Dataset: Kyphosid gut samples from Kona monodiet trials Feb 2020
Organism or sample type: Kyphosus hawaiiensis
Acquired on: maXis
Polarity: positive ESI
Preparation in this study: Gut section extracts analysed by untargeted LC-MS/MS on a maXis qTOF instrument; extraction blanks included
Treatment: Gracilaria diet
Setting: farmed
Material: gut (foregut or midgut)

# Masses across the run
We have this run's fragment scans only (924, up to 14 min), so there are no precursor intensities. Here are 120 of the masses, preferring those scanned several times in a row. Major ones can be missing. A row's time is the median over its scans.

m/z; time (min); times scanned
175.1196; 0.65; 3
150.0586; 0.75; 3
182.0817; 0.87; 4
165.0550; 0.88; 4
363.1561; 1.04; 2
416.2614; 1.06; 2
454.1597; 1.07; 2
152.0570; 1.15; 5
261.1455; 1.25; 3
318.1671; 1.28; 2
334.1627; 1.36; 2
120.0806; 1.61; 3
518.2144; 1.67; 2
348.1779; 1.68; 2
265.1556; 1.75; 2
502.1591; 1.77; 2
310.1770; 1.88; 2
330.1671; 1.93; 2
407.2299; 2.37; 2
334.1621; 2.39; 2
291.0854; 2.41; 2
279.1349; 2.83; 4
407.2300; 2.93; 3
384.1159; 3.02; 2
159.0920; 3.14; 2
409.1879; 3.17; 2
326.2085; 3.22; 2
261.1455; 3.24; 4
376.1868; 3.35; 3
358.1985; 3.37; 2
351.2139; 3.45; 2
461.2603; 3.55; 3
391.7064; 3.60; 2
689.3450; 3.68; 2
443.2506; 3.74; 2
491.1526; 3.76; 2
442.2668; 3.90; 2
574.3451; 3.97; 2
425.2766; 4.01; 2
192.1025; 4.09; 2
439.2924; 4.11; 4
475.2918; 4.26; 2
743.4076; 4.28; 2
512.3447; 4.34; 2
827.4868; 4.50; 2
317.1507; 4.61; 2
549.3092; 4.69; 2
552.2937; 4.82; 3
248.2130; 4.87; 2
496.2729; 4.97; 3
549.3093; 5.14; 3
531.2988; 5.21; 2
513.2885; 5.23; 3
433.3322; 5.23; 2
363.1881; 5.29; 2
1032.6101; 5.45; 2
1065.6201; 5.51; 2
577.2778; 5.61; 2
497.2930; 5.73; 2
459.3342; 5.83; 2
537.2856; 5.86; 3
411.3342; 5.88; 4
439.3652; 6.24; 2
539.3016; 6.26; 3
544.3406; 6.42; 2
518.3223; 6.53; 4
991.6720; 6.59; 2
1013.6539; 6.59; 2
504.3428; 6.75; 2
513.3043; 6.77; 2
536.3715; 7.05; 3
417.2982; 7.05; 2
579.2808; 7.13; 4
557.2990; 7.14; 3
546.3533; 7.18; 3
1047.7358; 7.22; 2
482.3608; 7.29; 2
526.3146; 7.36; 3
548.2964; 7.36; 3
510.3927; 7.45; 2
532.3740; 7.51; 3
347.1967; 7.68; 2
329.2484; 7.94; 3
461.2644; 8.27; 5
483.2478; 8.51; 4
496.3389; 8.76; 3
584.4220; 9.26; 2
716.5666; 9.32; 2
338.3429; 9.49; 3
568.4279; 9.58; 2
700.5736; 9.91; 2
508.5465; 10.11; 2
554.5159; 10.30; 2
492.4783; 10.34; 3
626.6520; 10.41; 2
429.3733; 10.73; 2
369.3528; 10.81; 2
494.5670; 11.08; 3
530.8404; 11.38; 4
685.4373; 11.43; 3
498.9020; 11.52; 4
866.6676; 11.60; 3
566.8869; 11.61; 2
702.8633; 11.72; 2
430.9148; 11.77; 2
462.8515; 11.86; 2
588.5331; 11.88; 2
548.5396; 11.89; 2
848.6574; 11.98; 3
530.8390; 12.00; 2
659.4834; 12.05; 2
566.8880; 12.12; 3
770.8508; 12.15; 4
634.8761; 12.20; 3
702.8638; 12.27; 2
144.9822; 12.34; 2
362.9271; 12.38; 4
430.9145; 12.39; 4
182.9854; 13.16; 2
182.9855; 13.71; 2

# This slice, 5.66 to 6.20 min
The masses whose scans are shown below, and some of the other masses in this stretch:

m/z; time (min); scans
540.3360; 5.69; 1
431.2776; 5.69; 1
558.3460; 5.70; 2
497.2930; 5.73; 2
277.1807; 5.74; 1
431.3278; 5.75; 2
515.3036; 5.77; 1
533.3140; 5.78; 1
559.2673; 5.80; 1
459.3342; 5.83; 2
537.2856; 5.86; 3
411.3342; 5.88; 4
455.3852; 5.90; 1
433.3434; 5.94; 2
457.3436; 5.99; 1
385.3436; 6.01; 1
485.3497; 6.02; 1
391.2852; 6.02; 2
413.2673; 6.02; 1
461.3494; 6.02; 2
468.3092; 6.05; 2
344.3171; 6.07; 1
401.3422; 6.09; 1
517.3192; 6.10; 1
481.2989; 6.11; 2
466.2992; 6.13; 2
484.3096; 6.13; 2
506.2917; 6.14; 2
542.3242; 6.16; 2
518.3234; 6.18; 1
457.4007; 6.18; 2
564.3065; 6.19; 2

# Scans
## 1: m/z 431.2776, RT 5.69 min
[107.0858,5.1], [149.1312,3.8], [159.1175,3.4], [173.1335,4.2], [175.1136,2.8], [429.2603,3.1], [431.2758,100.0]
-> Best ion formula, uncertain: C24H40NaO5+.

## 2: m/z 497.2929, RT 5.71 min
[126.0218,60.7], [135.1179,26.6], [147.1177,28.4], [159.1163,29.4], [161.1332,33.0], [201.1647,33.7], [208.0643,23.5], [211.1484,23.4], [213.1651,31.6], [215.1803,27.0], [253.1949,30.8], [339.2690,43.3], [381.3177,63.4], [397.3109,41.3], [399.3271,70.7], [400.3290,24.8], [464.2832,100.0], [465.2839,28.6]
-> Best ion formula, uncertain: C27H45O6S+. This scan alone may not settle the call. Confidence 0.87.
Peaks:
  159.1163 = C12H15+
  161.1332 = C12H17+
  201.1647 = C15H21+
  211.1484 = C16H19+
  215.1803 = C16H23+
  253.1949 = C19H25+
  339.2690 = C24H35O+
  381.3177 = C24H45OS+
  399.3271 = C27H43O2+ (loss of H2O4S)

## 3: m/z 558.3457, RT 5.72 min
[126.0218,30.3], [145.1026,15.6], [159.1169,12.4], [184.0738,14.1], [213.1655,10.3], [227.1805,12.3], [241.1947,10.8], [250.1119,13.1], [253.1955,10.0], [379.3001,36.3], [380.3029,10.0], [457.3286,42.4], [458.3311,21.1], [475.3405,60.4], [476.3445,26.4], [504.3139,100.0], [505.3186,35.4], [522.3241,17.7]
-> [M+H]+ of C29H51NO7S; a weak lead is CC(CCCC(C)C1CCC2C3C(O)CC4CC(O)CCC4(C)C3CC(O)C12C)C(=O)NCCS(=O)(=O)O or something close to it. Confidence 0.51.
Chance of each structure for C29H51NO7S [M+H]+:
  CC(CCCC(C)C1CCC2C3C(O)CC4CC(O)CCC4(C)C3CC(O)C12C)C(=O)NCCS(=O)(=O)O, p=0.39
  not listed, p=0.61
Peaks:
  126.0218 = C2H8NO3S+
  159.1169 = C12H15+
  227.1805 = C17H23+
  241.1947 = C18H25+
  250.1119 = C10H20NO4S+
  253.1955 = C19H25+
  379.3001 = C27H39O+
  457.3286 = C29H45O4+
  475.3405 = C29H47O5+
  504.3139 = C29H46NO4S+ (loss of 3 H2O)
  522.3241 = C29H48NO5S+ (loss of 2 H2O)

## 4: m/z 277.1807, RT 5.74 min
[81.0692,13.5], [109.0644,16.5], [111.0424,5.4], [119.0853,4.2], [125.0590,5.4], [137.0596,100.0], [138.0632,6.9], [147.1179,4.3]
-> Ion formula C17H25O3+; adduct and structure open. Confidence 1.00.
Peaks:
  81.0692 = C6H9+
  109.0644 = C7H9O+
  119.0853 = C9H11+
  125.0590 = C7H9O2+
  137.0596 = C8H9O2+

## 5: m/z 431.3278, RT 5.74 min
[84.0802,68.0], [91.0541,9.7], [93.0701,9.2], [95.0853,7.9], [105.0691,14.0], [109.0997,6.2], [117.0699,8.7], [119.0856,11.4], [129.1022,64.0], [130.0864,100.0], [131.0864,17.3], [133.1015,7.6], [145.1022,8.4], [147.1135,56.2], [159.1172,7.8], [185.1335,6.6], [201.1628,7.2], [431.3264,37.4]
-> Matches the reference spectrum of FA 20:5 amide of lysine: C26H42N2O3, ion [M+H]+. Class: N-acyl amide.
Peaks:
  84.0802 = C5H10N+
  91.0541 = C7H7+
  93.0701 = C7H9+
  95.0853 = C7H11+
  105.0691 = C8H9+
  117.0699 = C9H9+
  119.0856 = C9H11+
  129.1022 = C6H13N2O+
  130.0864 = C6H12NO2+
  133.1015 = C10H13+
  147.1135 = C6H15N2O2+
  159.1172 = C12H15+
  201.1628 = C15H21+
  431.3264 = C26H43N2O3+ (precursor)

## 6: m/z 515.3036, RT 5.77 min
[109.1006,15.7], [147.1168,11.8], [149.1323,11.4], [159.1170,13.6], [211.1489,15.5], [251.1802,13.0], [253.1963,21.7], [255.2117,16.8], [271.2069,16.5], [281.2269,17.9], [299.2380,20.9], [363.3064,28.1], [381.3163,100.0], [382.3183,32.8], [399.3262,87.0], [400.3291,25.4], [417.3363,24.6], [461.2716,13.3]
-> Likely 5b-Cyprinol sulfate, CC(CCCC(CO)COS(=O)(=O)O)C1CCC2C3C(O)CC4CC(O)CCC4(C)C3CC(O)C12C or a close isomer (C27H48O8S, [M+H-H2O]+). Confidence 0.80.
Chance of each structure for C27H48O8S [M+H-H2O]+:
  5b-Cyprinol sulfate, CC(CCCC(CO)COS(=O)(=O)O)C1CCC2C3C(O)CC4CC(O)CCC4(C)C3CC(O)C12C, p=0.15
  CC(CCCC(CO)CO)C1CCC2C3C(O)CC4CC(OS(=O)(=O)O)CCC4(C)C3CC(O)C12C, p=0.04
  not listed, p=0.81
Peaks:
  109.1006 = C8H13+
  147.1168 = C11H15+
  149.1323 = C11H17+
  159.1170 = C12H15+
  211.1489 = C16H19+
  251.1802 = C19H23+
  253.1963 = C19H25+
  255.2117 = C19H27+
  271.2069 = C19H27O+
  281.2269 = C21H29+
  299.2380 = C21H31O+
  363.3064 = C24H43S+
  381.3163 = C24H45OS+
  399.3262 = C24H47O2S+
  417.3363 = C27H45O3+ (loss of H2O4S)
  461.2716 = C27H41O4S+ (loss of 3 H2O)

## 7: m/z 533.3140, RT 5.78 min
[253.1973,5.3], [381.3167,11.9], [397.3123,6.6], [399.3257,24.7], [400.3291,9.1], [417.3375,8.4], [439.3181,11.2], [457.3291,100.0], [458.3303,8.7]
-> Ion formula C27H49O8S+; adduct and structure open. Some main peaks are unassigned, so the spectrum may be mixed.

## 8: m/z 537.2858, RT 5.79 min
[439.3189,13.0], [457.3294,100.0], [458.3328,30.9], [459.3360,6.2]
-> Likely formula C27H46O7S ([M+Na]+, ion C27H46NaO7S+). Confidence 0.99. Class: Steroids and steroid derivatives.
Peaks:
  439.3189 = C27H44NaO3+ (loss of H2O4S)
  457.3294 = C27H46NaO4+ (loss of SO3)

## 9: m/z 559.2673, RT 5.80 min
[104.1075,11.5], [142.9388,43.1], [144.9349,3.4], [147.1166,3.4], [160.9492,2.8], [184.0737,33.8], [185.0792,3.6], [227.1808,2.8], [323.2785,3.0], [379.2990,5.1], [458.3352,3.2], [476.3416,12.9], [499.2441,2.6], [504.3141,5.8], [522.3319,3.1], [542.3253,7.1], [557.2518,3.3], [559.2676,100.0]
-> Appears at about the same time as scan 8, and together they fit one molecule, C27H46O7S, as [M+Na]+ there and [M+2Na-H]+ here. From this scan alone: By mass alone: 147.1166 C11H15+, 104.1075 C5H14NO+. Formula: undetermined. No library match.

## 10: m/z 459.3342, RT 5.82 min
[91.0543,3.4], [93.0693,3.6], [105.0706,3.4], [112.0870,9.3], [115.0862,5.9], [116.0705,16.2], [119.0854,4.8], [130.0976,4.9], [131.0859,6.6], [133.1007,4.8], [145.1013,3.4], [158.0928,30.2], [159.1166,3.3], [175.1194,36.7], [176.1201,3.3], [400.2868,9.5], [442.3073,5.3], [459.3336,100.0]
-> Likely formula C26H42N4O3 ([M+H]+, ion C26H43N4O3+). Confidence 0.99.
Peaks:
  91.0543 = C7H7+
  93.0693 = C7H9+
  105.0706 = C8H9+
  112.0870 = C5H10N3+
  115.0862 = C5H11N2O+
  116.0705 = C5H10NO2+
  119.0854 = C9H11+
  130.0976 = C5H12N3O+
  131.0859 = C10H11+
  133.1007 = C10H13+
  145.1013 = C11H13+
  158.0928 = C6H12N3O2+
  159.1166 = C12H15+
  175.1194 = C6H15N4O2+
  442.3073 = C26H40N3O3+ (loss of NH3)
  459.3336 = C26H43N4O3+ (precursor)

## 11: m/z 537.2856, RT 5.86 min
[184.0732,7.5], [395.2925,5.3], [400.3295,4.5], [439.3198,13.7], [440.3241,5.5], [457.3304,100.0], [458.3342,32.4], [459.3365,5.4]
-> Likely formula C27H46O7S ([M+Na]+, ion C27H46NaO7S+). Confidence 0.96.
Peaks:
  439.3198 = C27H44NaO3+ (loss of H2O4S)
  457.3304 = C27H46NaO4+ (loss of SO3)

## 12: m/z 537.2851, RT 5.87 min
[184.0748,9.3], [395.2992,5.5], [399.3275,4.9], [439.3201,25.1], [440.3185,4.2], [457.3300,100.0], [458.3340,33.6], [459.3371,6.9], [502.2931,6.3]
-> Likely formula C27H46O7S ([M+Na]+, ion C27H46NaO7S+). Confidence 0.96. Class: Steroids and steroid derivatives.
Peaks:
  439.3201 = C27H44NaO3+ (loss of H2O4S)
  457.3300 = C27H46NaO4+ (loss of SO3)

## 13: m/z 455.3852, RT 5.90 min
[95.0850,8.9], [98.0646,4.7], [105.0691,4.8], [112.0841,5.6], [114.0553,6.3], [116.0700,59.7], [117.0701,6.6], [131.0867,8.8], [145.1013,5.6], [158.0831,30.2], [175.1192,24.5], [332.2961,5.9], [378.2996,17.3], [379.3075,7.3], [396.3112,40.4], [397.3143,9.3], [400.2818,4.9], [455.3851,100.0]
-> Likely formula C26H50N2O4 ([M+H]+, ion C26H51N2O4+). This scan alone may not settle the call. Confidence 0.74.
Chance of each structure for C26H50N2O4 [M+H]+:
  6-amino-2-[[(Z)-11-nonoxyundec-8-enoyl]amino]hexanoic acid, CCCCCCCCCOCCC=CCCCCCCC(=O)NC(CCCCN)C(=O)O, p=0.25
  6-(dodecanoylamino)-2-(octanoylamino)hexanoic acid, CCCCCCCCCCCC(=O)NCCCCC(NC(=O)CCCCCCC)C(=O)O, p=0.18
  6-(dodecanoylamino)-2-(2-ethylhexanoylamino)hexanoic acid, CCCCCCCCCCCC(=O)NCCCCC(NC(=O)C(CC)CCCC)C(=O)O, p=0.07
  not listed, p=0.50
Peaks:
  95.0850 = C7H11+
  105.0691 = C8H9+
  114.0553 = C5H8NO2+
  116.0700 = C5H10NO2+
  117.0701 = C9H9+
  145.1013 = C11H13+
  158.0831 = C10H10N2+•
  378.2996 = C23H40NO3+
  379.3075 = C23H41NO3+•
  396.3112 = C23H42NO4+ (loss of C3H9N)
  455.3851 = C26H51N2O4+ (precursor)

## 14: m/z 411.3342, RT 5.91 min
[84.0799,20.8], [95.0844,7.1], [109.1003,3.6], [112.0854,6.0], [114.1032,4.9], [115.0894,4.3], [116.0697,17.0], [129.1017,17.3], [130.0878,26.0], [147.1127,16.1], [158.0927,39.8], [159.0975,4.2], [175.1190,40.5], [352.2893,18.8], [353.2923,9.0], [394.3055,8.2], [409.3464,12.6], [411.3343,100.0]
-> Likely formula C22H42N4O3 ([M+H]+, ion C22H43N4O3+). Confidence 0.96. Class: Carboxylic acids and derivatives.
Peaks:
  84.0799 = C5H10N+
  95.0844 = C7H11+
  109.1003 = C8H13+
  114.1032 = C5H12N3+
  116.0697 = C5H10NO2+
  129.1017 = C6H13N2O+
  147.1127 = C6H15N2O2+
  158.0927 = C6H12N3O2+
  175.1190 = C6H15N4O2+
  394.3055 = C22H40N3O3+ (loss of NH3)
  411.3343 = C22H43N4O3+ (precursor)

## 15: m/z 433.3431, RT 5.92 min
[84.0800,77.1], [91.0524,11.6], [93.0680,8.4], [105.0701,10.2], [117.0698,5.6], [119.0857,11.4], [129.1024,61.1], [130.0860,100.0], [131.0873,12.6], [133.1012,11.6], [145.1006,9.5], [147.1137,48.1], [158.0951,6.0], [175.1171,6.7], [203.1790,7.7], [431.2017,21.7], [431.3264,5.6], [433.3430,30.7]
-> Lipid FA 20:4 amide of lysine (C26H44N2O3, [M+H]+); chains and positions are not fixed. Confidence 0.92.
Peaks:
  84.0800 = C5H10N+
  105.0701 = C8H9+
  117.0698 = C9H9+
  119.0857 = C9H11+
  129.1024 = C6H13N2O+
  130.0860 = C6H12NO2+
  133.1012 = C10H13+
  145.1006 = C11H13+
  203.1790 = C15H23+
  433.3430 = C26H45N2O3+ (precursor)

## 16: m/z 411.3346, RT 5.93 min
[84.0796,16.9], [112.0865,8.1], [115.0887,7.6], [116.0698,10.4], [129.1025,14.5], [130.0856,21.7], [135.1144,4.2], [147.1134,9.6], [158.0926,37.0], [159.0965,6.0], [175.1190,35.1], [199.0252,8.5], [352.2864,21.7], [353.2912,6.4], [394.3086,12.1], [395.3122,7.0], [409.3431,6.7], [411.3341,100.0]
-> Likely formula C22H42N4O3 ([M+H]+, ion C22H43N4O3+). Confidence 0.94. Class: Carboxylic acids and derivatives.
Peaks:
  112.0865 = C5H10N3+
  116.0698 = C5H10NO2+
  129.1025 = C6H13N2O+
  130.0856 = C6H12NO2+
  147.1134 = C6H15N2O2+
  158.0926 = C6H12N3O2+
  175.1190 = C6H15N4O2+
  395.3122 = C22H41N3O3+•
  411.3341 = C22H43N4O3+ (precursor)

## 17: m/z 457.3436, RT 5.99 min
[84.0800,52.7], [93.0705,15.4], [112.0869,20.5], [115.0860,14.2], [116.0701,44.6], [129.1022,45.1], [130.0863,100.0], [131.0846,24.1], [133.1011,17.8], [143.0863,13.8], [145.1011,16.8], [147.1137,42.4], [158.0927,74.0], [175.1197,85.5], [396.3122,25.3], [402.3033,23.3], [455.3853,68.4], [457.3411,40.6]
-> Probably FA 22:6 amide of lysine, C28H44N2O3, as [M+H]+. Confidence 0.70.
Peaks:
  84.0800 = C5H10N+
  93.0705 = C7H9+
  115.0860 = C5H11N2O+
  116.0701 = C5H10NO2+
  129.1022 = C6H13N2O+
  130.0863 = C6H12NO2+
  131.0846 = C10H11+
  133.1011 = C10H13+
  143.0863 = C11H11+
  145.1011 = C11H13+
  396.3122 = C26H40N2O+•
  402.3033 = C28H38N2+•
  457.3411 = C28H45N2O3+ (precursor)

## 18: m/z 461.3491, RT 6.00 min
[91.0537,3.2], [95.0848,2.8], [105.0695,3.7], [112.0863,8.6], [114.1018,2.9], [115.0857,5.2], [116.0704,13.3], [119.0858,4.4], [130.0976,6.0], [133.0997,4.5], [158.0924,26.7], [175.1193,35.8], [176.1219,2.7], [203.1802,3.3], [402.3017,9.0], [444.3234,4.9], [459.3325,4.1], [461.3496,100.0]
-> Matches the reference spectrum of FA 20:4 amide of arginine: C26H44N4O3, ion [M+H]+. Belongs to N-acyl amide.
Peaks:
  91.0537 = C7H7+
  95.0848 = C7H11+
  105.0695 = C8H9+
  112.0863 = C5H10N3+
  114.1018 = C5H12N3+
  115.0857 = C5H11N2O+
  116.0704 = C5H10NO2+
  119.0858 = C9H11+
  130.0976 = C5H12N3O+
  158.0924 = C6H12N3O2+
  175.1193 = C6H15N4O2+
  203.1802 = C15H23+
  402.3017 = C25H40NO3+ (loss of CH5N3)
  444.3234 = C26H42N3O3+ (loss of NH3)
  461.3496 = C26H45N4O3+ (precursor)

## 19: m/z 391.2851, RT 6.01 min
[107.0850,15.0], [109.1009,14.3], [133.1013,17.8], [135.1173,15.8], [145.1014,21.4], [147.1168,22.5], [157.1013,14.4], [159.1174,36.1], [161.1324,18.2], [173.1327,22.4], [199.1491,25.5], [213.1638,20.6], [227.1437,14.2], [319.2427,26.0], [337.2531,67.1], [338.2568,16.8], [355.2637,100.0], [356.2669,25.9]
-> Likely formula C24H38O4 ([M+H]+, ion C24H39O4+). Confidence 0.78. Class: Steroids and steroid derivatives.
Chance of each structure for C24H38O4 [M+H]+:
  3beta,6beta-Dihydroxychol-4-en-24-oic Acid, CC(CCC(=O)O)C1CCC2C3CC(O)C4=CC(O)CCC4(C)C3CCC12C, p=0.06
  3beta,7beta-Dihydroxychol-5-en-24-oic Acid, CC(CCC(=O)O)C1CCC2C3C(O)C=C4CC(O)CCC4(C)C3CCC12C, p=0.06
  not listed, p=0.88
Peaks:
  107.0850 = C8H11+
  109.1009 = C8H13+
  133.1013 = C10H13+
  135.1173 = C10H15+
  145.1014 = C11H13+
  147.1168 = C11H15+
  157.1013 = C12H13+
  159.1174 = C12H15+
  161.1324 = C12H17+
  173.1327 = C13H17+
  199.1491 = C15H19+
  213.1638 = C16H21+
  319.2427 = C24H31+
  337.2531 = C24H33O+ (loss of 3 H2O)
  355.2637 = C24H35O2+ (loss of 2 H2O)

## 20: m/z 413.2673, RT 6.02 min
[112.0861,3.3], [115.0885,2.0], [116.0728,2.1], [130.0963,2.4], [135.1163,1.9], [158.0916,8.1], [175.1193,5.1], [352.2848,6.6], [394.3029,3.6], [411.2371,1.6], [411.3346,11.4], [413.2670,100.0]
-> Elutes with scan 19, and the two masses fit one molecule, C24H38O4, as [M+H]+ there and [M+Na]+ here. So this ion is probably C24H38NaO4+.

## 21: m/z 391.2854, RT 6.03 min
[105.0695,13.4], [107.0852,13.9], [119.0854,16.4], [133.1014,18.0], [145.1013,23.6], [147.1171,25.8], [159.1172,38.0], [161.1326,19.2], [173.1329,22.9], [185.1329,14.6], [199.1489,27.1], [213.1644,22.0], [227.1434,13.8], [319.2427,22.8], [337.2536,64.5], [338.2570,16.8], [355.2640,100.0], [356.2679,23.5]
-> Likely formula C24H38O4 ([M+H]+, ion C24H39O4+). Confidence 0.79. Class: Steroids and steroid derivatives.
Chance of each structure:
  CC(CCC(=O)O)C1CCC2C3CC(=O)C4CC(O)CCC4(C)C3CCC12C as [M+H]+, p=0.16
  3beta,7beta-Dihydroxychol-5-en-24-oic Acid, CC(CCC(=O)O)C1CCC2C3C(O)C=C4CC(O)CCC4(C)C3CCC12C as [M+H]+, p=0.06
  Muricholic acid, CC(CCC(=O)O)C1CCC2C3C(O)C(O)C4CC(O)CCC4(C)C3CCC12C as [M+H-H2O]+, p=0.04
  12alpha-hydroxy-3-oxo-5beta-cholan-24-oate, CC(CCC(=O)O)C1CCC2C3CCC4CC(=O)CCC4(C)C3CC(O)C12C as [M+H]+, p=0.04
  not listed, p=0.70
Peaks:
  105.0695 = C8H9+
  107.0852 = C8H11+
  119.0854 = C9H11+
  133.1014 = C10H13+
  145.1013 = C11H13+
  147.1171 = C11H15+
  159.1172 = C12H15+
  161.1326 = C12H17+
  173.1329 = C13H17+
  185.1329 = C14H17+
  199.1489 = C15H19+
  213.1644 = C16H21+
  319.2427 = C24H31+
  337.2536 = C24H33O+ (loss of 3 H2O)
  355.2640 = C24H35O2+ (loss of 2 H2O)

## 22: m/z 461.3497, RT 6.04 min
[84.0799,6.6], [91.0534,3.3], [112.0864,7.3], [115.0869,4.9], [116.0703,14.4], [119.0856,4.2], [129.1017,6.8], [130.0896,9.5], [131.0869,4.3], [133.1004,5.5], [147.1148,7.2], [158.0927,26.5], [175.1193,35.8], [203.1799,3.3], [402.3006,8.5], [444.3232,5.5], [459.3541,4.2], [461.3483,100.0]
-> Lipid FA 20:4 amide of arginine (C26H44N4O3, [M+H]+), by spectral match.
Peaks:
  91.0534 = C7H7+
  112.0864 = C5H10N3+
  115.0869 = C5H11N2O+
  116.0703 = C5H10NO2+
  119.0856 = C9H11+
  133.1004 = C10H13+
  158.0927 = C6H12N3O2+
  175.1193 = C6H15N4O2+
  203.1799 = C15H23+
  402.3006 = C25H40NO3+ (loss of CH5N3)
  444.3232 = C26H42N3O3+ (loss of NH3)
  461.3483 = C26H45N4O3+ (precursor)

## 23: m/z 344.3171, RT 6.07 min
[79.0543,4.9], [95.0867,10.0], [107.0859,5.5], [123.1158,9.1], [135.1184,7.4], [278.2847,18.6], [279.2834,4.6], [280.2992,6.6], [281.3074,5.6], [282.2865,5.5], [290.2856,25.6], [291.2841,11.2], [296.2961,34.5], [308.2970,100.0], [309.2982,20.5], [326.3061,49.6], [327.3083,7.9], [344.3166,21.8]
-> Likely formula C20H41NO3 ([M+H]+, ion C20H42NO3+).

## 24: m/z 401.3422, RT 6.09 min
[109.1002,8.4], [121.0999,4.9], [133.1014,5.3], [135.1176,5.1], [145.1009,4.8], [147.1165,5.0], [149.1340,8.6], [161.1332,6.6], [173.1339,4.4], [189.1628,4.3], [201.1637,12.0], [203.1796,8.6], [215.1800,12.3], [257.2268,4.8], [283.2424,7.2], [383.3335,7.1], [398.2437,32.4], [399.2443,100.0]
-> Ion formula C27H45O2+; adduct and structure open. Some main peaks are unassigned, so the spectrum may be mixed.

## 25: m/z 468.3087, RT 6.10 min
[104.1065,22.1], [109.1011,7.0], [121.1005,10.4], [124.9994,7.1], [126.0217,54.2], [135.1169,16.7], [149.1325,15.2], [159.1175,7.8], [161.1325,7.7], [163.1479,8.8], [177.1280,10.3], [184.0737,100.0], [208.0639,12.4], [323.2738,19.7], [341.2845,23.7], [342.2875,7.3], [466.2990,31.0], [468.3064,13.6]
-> [M+H]+ of LPC 14:0, C22H46NO7P (rule-based lipid annotation).
Peaks:
  104.1065 = C5H14NO+
  109.1011 = C8H13+
  121.1005 = C9H13+
  124.9994 = C2H6O4P+
  135.1169 = C10H15+
  149.1325 = C11H17+
  159.1175 = C12H15+
  161.1325 = C12H17+
  163.1479 = C12H19+
  177.1280 = C12H17O+
  184.0737 = C5H15NO4P+

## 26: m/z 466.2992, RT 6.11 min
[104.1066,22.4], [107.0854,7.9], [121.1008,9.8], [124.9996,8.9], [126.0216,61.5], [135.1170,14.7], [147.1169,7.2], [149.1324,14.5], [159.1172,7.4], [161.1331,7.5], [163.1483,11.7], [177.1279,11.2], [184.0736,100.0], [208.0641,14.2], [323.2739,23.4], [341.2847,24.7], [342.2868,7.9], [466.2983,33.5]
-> The ion is best explained as C26H44NO4S+.
Peaks:
  104.1066 = C5H14NO+
  107.0854 = C8H11+
  121.1008 = C9H13+
  126.0216 = C2H8NO3S+
  135.1170 = C10H15+
  147.1169 = C11H15+
  149.1324 = C11H17+
  159.1172 = C12H15+
  161.1331 = C12H17+
  163.1483 = C12H19+
  177.1279 = C12H17O+
  208.0641 = C7H14NO4S+
  323.2739 = C24H35+
  341.2847 = C24H37O+
  466.2983 = C26H44NO4S+ (precursor)

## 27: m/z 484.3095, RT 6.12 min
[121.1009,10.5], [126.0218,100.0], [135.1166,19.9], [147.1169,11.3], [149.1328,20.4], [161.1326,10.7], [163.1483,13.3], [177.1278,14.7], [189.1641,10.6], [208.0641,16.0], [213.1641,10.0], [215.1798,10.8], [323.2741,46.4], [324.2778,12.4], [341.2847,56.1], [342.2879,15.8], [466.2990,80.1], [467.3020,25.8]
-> Taurolithocholic acid, C26H45NO5S, [M+H]+, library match (level 2). SMILES CC(CCC(=O)NCCS(=O)(=O)O)C1CCC2C3CCC4CC(O)CCC4(C)C3CCC12C. Compound class: Lipids and lipid-like molecules > Steroids and steroid derivatives.
Peaks:
  121.1009 = C9H13+
  126.0218 = C2H8NO3S+
  135.1166 = C10H15+
  147.1169 = C11H15+
  149.1328 = C11H17+
  161.1326 = C12H17+
  163.1483 = C12H19+
  177.1278 = C12H17O+
  189.1641 = C14H21+
  208.0641 = C7H14NO4S+ (*C(C)CCC(=O)NCCS(=O)(=O)O)
  213.1641 = C16H21+
  215.1798 = C16H23+
  323.2741 = C24H35+
  341.2847 = C24H37O+
  466.2990 = C26H44NO4S+ (loss of H2O)

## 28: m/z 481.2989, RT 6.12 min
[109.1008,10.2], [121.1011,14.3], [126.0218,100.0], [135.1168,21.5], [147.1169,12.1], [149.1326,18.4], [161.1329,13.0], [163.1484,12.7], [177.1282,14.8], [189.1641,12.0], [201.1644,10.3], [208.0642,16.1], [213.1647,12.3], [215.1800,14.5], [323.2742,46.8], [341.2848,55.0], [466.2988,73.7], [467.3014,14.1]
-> Best ion formula, uncertain: C27H45O5S+. Another ion of the same compound would help confirm this. Confidence 0.62.
Peaks:
  109.1008 = C8H13+
  121.1011 = C9H13+
  135.1168 = C10H15+
  147.1169 = C11H15+
  149.1326 = C11H17+
  161.1329 = C12H17+
  163.1484 = C12H19+
  177.1282 = C12H17O+
  189.1641 = C14H21+
  201.1644 = C15H21+
  213.1647 = C16H21+
  215.1800 = C16H23+
  323.2742 = C24H35+

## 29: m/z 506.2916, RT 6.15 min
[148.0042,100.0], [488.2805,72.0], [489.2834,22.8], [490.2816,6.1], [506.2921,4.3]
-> Comes out with scan 27, and together they fit one molecule, C26H45NO5S, as [M+H]+ there and [M+Na]+ here. So this ion is probably C26H45NNaO5S+.
Chance of each structure for C26H45NO5S [M+Na]+:
  CC(CCC(=O)NCCS(=O)(=O)O)C1CCC2C3C(O)CC4CCCCC4(C)C3CCC12C, p=0.08
  CC(CCC(=O)NCCS(=O)(=O)O)C1CCC2C3CCC4CC(O)CCC4(C)C3CC(C)C12, p=0.04
  not listed, p=0.88
Peaks:
  148.0042 = C2H7NNaO3S+
  488.2805 = C26H43NNaO4S+ (loss of H2O)
  506.2921 = C26H45NNaO5S+ (precursor)

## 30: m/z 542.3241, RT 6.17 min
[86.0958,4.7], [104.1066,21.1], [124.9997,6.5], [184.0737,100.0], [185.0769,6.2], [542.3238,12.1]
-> Level 3: LPC 20:5 | C28H48NO7P | [M+H]+.
Peaks:
  86.0958 = C5H12N+
  104.1066 = C5H14NO+
  124.9997 = C2H6O4P+
  184.0737 = C5H15NO4P+
  542.3238 = C28H49NO7P+ (precursor)

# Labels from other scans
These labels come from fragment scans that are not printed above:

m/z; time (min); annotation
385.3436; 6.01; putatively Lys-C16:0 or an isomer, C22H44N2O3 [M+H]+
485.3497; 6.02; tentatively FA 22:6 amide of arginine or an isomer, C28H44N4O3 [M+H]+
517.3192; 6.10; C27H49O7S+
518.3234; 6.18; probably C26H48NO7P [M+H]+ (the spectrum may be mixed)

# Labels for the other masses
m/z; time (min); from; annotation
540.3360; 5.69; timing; probably [M+H-H2O]+ of the molecule that gives 558.3460 (C29H51NO7S)
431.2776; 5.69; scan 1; tentatively C24H40NaO5+
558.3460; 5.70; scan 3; tentatively CC(CCCC(C)C1CCC2C3C(O)CC4CC(O)CCC4(C)C3CC(O)C12C)C(=O)NCCS(=O)(=O)O or an isomer, C29H51NO7S [M+H]+
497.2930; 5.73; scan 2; tentatively C27H45O6S+
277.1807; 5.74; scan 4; C17H25O3+
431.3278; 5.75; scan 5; putatively FA 20:5 amide of lysine, C26H42N2O3 [M+H]+
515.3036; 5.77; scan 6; likely 5b-Cyprinol sulfate or an isomer, C27H48O8S [M+H-H2O]+
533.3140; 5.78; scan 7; probably C27H49O8S+ (the spectrum may be mixed)
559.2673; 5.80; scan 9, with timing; probably [M+2Na-H]+ of the molecule that gives 537.2856 (C27H46O7S)
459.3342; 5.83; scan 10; probably C26H42N4O3 [M+H]+
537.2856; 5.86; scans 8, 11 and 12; probably C27H46O7S [M+Na]+
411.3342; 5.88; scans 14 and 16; probably C22H42N4O3 [M+H]+
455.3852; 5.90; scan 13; probably C26H50N2O4 [M+H]+
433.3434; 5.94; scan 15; FA 20:4 amide of lysine, C26H44N2O3 [M+H]+
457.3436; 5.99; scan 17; likely FA 22:6 amide of lysine, C28H44N2O3 [M+H]+
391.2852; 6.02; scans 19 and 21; probably C24H38O4 [M+H]+
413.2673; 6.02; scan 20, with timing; probably [M+Na]+ of the molecule that gives 391.2852 (C24H38O4)
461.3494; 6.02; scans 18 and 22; putatively FA 20:4 amide of arginine, C26H44N4O3 [M+H]+
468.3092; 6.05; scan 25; LPC 14:0, C22H46NO7P [M+H]+
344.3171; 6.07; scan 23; probably C20H41NO3 [M+H]+
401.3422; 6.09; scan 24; probably C27H45O2+ (the spectrum may be mixed)
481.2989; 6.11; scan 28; tentatively C27H45O5S+
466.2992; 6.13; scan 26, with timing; probably [M+H-H2O]+ of the molecule that gives 484.3096 (putatively Taurolithocholic acid)
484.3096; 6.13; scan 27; putatively Taurolithocholic acid, C26H45NO5S [M+H]+
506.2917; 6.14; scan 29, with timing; probably [M+Na]+ of the molecule that gives 484.3096 (putatively Taurolithocholic acid)
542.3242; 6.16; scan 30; LPC 20:5, C28H48NO7P [M+H]+
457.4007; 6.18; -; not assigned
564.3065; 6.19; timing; probably [M+Na]+ of the molecule that gives 542.3242 (LPC 20:5)

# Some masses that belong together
- At 5.70 min, 2 masses probably come from one molecule, tentatively CC(CCCC(C)C1CCC2C3C(O)CC4CC(O)CCC4(C)C3CC(O)C12C)C(=O)NCCS(=O)(=O)O or an isomer (C29H51NO7S): 558.3460 [M+H]+ and 540.3360 [M+H-H2O]+.
- At 5.86 min, 2 masses probably come from one molecule, C27H46O7S: 537.2856 [M+Na]+ and 559.2673 [M+2Na-H]+.
- At 6.02 min, 2 masses probably come from one molecule, C24H38O4: 391.2852 [M+H]+ and 413.2673 [M+Na]+.
- At 6.13 min, 3 masses probably come from one molecule, putatively Taurolithocholic acid (C26H45NO5S): 484.3096 [M+H]+, 506.2917 [M+Na]+ and 466.2992 [M+H-H2O]+.
- At 6.16 min, 2 masses probably come from one molecule, LPC 20:5 (C28H48NO7P): 542.3242 [M+H]+ and 564.3065 [M+Na]+.